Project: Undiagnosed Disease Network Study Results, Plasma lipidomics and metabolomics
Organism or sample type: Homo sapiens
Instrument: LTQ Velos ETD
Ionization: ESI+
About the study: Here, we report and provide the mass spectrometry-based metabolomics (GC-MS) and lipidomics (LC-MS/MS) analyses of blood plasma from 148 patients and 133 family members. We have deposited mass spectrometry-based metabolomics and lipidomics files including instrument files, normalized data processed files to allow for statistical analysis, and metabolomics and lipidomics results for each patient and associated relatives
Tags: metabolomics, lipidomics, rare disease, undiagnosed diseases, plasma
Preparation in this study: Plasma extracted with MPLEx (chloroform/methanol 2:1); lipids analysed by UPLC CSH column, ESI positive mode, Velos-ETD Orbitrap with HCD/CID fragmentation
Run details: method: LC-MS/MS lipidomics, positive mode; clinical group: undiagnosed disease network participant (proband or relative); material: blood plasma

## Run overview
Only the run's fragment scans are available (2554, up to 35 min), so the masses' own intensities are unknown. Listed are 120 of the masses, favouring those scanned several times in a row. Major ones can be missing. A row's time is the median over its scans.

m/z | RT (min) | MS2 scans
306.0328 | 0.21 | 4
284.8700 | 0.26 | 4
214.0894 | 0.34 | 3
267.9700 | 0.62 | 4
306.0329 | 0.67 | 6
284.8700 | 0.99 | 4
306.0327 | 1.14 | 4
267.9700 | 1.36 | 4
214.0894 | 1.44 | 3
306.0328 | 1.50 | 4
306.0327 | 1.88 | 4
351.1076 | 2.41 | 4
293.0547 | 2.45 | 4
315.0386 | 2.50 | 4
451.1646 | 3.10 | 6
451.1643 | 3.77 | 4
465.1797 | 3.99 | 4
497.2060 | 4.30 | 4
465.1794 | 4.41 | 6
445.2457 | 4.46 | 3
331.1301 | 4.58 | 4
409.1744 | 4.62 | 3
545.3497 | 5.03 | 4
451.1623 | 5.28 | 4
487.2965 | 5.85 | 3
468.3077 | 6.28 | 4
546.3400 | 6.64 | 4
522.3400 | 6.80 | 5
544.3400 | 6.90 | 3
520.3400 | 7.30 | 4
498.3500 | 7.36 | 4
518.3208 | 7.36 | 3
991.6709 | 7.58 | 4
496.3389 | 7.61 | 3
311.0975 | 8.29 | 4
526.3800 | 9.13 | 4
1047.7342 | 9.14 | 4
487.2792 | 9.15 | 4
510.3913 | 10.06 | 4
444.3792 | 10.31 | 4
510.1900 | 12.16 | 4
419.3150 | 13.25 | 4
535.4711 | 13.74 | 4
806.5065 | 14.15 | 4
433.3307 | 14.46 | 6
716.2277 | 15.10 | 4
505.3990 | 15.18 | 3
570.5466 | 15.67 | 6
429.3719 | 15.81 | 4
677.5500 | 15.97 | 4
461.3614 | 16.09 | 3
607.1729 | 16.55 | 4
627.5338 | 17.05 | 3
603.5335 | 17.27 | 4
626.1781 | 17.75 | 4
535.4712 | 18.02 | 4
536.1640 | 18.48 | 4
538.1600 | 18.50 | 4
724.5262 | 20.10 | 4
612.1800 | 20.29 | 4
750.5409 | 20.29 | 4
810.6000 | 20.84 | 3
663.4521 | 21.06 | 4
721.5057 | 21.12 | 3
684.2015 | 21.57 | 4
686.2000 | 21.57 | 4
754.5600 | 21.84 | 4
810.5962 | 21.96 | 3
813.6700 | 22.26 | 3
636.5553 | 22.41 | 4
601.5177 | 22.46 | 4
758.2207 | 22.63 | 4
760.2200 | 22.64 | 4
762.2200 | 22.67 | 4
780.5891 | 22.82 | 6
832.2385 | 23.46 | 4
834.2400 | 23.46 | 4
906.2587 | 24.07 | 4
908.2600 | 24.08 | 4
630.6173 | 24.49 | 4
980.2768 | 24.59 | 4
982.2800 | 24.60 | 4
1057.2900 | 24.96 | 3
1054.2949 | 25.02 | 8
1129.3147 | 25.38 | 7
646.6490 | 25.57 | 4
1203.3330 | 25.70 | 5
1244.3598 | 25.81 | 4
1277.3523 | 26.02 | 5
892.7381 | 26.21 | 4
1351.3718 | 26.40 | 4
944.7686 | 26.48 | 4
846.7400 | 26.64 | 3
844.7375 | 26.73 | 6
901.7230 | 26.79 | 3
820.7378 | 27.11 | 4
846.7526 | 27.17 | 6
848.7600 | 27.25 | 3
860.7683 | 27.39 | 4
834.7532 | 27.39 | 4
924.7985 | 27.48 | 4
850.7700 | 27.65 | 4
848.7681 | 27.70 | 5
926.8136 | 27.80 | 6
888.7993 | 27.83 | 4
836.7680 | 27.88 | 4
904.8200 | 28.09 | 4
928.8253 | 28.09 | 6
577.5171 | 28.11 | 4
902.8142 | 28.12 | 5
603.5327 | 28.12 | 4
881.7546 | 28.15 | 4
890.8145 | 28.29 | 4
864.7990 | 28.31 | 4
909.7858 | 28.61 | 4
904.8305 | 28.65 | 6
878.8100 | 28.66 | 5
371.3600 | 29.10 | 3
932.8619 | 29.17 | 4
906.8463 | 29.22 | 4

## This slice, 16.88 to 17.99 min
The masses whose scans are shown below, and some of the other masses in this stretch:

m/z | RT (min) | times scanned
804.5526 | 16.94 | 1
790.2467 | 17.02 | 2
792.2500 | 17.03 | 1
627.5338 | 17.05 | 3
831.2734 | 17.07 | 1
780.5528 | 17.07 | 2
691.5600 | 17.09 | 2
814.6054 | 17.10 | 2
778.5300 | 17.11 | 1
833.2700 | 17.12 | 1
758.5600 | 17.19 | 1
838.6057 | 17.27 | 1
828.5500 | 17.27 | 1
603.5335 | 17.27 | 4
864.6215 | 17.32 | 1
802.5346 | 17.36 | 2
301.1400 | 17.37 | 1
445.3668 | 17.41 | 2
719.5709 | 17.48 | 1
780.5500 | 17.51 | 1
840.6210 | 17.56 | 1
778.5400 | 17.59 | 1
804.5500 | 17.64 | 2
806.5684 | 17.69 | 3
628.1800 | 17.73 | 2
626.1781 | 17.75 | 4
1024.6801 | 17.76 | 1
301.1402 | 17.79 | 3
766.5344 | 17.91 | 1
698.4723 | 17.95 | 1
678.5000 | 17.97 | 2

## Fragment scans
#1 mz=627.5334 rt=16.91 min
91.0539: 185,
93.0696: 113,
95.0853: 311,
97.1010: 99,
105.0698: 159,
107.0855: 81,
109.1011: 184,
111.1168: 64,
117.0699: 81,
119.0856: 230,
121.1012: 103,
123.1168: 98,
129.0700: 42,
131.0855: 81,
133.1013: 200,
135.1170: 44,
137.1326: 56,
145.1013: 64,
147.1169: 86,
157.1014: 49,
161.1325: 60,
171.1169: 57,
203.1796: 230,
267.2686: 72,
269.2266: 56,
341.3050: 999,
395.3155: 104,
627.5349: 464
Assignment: Ion formula probably C41H71O4+.
Assigned peaks: 91.0539: C7H7+ | 93.0696: C7H9+ | 95.0853: C7H11+ | 97.1010: C7H13+ | 105.0698: C8H9+ | 107.0855: C8H11+ | 109.1011: C8H13+ | 111.1168: C8H15+ | 117.0699: C9H9+ | 119.0856: C9H11+ | 121.1012: C9H13+ | 123.1168: C9H15+ | 129.0700: C10H9+ | 131.0855: C10H11+ | 133.1013: C10H13+ | 135.1170: C10H15+ | 137.1326: C10H17+ | 145.1013: C11H13+ | 147.1169: C11H15+ | 157.1014: C12H13+ | 161.1325: C12H17+ | 171.1169: C13H15+ | 203.1796: C15H23+ | 267.2686: C18H35O+ | 269.2266: C20H29+ | 341.3050: C21H41O3+ | 395.3155: C24H43O4+ | 627.5349: C41H71O4+ precursor

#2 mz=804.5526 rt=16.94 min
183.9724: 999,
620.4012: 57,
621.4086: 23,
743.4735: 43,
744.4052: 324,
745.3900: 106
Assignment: Ion formula probably C46H79NO8P+. This scan alone may not settle the call. Some main peaks are unassigned, so the spectrum may be mixed.

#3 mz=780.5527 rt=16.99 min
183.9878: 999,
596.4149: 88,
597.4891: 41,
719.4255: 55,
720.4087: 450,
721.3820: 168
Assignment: Ion formula probably C44H79NO8P+.

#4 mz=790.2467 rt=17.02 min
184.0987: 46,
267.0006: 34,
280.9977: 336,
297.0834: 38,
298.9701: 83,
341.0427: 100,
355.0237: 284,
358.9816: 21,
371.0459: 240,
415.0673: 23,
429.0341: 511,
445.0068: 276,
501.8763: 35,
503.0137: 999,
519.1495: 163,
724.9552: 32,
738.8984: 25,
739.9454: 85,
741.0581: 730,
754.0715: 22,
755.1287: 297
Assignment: Reads as siloxane background ion. This scan alone may not settle the call.

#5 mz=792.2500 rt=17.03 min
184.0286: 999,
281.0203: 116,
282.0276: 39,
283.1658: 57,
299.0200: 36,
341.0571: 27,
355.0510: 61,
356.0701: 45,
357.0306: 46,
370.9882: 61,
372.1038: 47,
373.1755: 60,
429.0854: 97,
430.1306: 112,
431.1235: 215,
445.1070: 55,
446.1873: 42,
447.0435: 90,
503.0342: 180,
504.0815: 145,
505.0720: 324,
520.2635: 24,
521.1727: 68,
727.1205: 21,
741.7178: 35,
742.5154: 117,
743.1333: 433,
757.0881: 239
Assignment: Reads as siloxane background ion. This scan alone may not settle the call.

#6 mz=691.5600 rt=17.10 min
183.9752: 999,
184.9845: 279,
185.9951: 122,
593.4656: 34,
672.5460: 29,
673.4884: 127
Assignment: Reads as inorganic or metal-containing ion. This scan alone may not settle the call.

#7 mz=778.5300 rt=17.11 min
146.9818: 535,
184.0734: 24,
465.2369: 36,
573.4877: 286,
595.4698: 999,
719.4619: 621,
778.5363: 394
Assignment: Ion formula probably C42H78NNaO8P+.
Assigned peaks: 146.9818: C2H5NaO4P+ | 719.4619: C39H69NaO8P+ | 778.5363: C42H78NNaO8P+ precursor

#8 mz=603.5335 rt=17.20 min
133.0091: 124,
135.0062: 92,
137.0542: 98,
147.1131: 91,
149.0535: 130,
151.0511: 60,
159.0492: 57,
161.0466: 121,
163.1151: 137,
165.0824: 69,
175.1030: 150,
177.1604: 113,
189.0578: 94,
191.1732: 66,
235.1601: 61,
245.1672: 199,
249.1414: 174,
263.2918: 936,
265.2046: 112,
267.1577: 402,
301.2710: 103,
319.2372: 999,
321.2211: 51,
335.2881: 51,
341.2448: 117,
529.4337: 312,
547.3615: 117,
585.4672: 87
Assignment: Ion formula probably C39H71O4+. Some main peaks are unassigned, so the spectrum may be mixed.

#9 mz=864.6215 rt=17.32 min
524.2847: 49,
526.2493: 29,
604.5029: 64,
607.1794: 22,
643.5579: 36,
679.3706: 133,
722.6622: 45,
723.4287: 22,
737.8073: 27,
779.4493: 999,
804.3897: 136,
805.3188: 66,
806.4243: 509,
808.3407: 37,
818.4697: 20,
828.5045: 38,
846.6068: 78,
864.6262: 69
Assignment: Ion formula probably C46H90NO11S+. This scan alone may not settle the call. Some main peaks are unassigned, so the spectrum may be mixed.

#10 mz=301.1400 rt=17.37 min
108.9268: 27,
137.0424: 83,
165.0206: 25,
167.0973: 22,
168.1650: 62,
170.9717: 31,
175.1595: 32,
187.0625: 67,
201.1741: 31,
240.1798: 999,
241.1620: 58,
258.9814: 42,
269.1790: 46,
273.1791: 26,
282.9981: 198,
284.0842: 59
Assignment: Composition C16H22NaO4+; not identified further. This ion alone may not settle the call. Some main peaks are unassigned, so the spectrum may be mixed.

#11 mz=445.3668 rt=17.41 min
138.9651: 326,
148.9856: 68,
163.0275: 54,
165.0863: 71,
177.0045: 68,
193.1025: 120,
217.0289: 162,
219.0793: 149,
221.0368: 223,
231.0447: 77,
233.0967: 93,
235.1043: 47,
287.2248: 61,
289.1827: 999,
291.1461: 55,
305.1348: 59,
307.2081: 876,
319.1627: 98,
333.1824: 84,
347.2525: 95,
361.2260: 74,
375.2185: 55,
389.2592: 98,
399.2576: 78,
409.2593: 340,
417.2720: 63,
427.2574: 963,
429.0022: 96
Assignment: Ion formula probably C29H49O3+. This scan alone may not settle the call. Some main peaks are unassigned, so the spectrum may be mixed.

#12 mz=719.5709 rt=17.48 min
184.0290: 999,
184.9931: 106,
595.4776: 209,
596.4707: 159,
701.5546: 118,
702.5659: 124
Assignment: Likely the lipid SM 34:1;O3 (C39H79N2O7P, [M+H]+). This scan alone may not settle the call.
Assigned peaks: 184.0290: C8H9O3P+• | 595.4776: C31H68N2O6P+

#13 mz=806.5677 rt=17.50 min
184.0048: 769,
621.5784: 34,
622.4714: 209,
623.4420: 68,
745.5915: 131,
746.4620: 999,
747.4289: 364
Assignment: Ion formula probably C46H81NO8P+. Some main peaks are unassigned, so the spectrum may be mixed.

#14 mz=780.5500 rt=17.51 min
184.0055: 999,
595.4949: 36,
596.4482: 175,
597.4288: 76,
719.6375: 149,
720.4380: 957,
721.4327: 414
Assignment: Composition C44H79NO8P+; not identified further. This scan alone may not settle the call. Some main peaks are unassigned, so the spectrum may be mixed.

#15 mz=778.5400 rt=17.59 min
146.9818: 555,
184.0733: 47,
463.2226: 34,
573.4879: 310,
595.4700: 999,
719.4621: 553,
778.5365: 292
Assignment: Ion formula probably C42H78NNaO8P+.
Assigned peaks: 146.9818: C2H5NaO4P+ | 719.4621: C39H69NaO8P+ | 778.5365: C42H78NNaO8P+ precursor

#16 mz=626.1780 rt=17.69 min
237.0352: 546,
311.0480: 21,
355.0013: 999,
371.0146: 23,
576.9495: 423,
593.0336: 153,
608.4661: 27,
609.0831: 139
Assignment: Reads as siloxane background ion. This scan alone may not settle the call.

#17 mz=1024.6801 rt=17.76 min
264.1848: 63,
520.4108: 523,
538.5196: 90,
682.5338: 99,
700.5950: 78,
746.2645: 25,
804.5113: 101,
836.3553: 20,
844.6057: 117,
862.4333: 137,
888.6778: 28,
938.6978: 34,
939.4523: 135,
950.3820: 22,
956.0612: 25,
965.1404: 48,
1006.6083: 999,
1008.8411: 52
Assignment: Ion formula probably C52H98NO18+. This scan alone may not settle the call. Some main peaks are unassigned, so the spectrum may be mixed.

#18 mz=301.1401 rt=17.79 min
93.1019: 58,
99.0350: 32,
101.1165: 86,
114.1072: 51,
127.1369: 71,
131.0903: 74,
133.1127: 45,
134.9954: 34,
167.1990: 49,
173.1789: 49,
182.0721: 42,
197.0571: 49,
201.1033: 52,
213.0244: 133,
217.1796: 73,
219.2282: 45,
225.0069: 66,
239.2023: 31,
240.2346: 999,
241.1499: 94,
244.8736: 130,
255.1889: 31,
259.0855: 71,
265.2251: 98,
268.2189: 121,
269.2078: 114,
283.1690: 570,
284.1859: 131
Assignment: Ion formula probably C16H22NaO4+. This scan alone may not settle the call. Some main peaks are unassigned, so the spectrum may be mixed.

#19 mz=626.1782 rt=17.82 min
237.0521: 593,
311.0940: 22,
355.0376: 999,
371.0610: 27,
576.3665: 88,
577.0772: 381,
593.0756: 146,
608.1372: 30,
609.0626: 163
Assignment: Reads as siloxane background ion. This scan alone may not settle the call.

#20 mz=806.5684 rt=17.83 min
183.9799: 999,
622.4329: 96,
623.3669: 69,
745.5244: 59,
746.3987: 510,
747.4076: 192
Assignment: C46H81NO8P+; most likely C46H80NO8P as [M+H]+. No structure assigned. This scan alone may not settle the call.

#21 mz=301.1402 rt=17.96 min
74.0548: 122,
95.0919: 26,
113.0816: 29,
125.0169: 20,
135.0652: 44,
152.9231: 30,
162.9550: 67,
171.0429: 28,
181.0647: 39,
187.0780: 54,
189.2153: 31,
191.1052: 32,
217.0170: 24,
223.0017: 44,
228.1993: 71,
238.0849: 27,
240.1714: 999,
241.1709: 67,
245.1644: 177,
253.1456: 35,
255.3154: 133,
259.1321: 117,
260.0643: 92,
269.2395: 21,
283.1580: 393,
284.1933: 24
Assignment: Ion formula probably C16H22NaO4+. This scan alone may not settle the call. Some main peaks are unassigned, so the spectrum may be mixed.

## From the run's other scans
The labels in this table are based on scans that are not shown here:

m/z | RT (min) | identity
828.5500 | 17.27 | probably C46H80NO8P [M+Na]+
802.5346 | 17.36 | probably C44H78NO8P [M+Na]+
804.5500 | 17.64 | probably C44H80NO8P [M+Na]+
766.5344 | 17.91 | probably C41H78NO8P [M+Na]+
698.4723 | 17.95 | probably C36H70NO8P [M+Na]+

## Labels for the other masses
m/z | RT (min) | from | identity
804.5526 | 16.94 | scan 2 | tentatively C46H79NO8P+ (the spectrum may be mixed)
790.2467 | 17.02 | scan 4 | probably a siloxane background ion
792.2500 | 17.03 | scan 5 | probably a siloxane background ion
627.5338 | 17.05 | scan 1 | tentatively C41H71O4+
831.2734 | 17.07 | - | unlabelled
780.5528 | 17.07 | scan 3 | tentatively C44H79NO8P+
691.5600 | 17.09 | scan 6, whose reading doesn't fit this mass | unlabelled
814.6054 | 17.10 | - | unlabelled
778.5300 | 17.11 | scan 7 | tentatively C42H78NNaO8P+
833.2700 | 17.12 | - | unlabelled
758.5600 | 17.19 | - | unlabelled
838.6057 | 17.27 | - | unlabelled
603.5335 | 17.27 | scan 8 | tentatively C39H71O4+ (the spectrum may be mixed)
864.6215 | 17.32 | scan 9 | tentatively C46H90NO11S+ (the spectrum may be mixed)
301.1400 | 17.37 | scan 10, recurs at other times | probably C16H22NaO4+ (the spectrum may be mixed) (perhaps background, or a peak's tail)
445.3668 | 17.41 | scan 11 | tentatively C29H49O3+ (the spectrum may be mixed)
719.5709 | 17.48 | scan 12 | likely SM 34:1;O3, C39H79N2O7P [M+H]+
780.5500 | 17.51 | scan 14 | probably C44H79NO8P+ (the spectrum may be mixed)
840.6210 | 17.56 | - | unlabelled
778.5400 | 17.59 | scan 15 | tentatively C42H78NNaO8P+
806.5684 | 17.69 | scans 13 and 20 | probably C46H80NO8P [M+H]+
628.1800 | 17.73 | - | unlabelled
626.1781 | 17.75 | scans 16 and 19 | probably a siloxane background ion
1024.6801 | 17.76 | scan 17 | tentatively C52H98NO18+ (the spectrum may be mixed)
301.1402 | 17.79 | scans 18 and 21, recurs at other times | tentatively C16H22NaO4+ (the spectrum may be mixed) (perhaps background, or a peak's tail)
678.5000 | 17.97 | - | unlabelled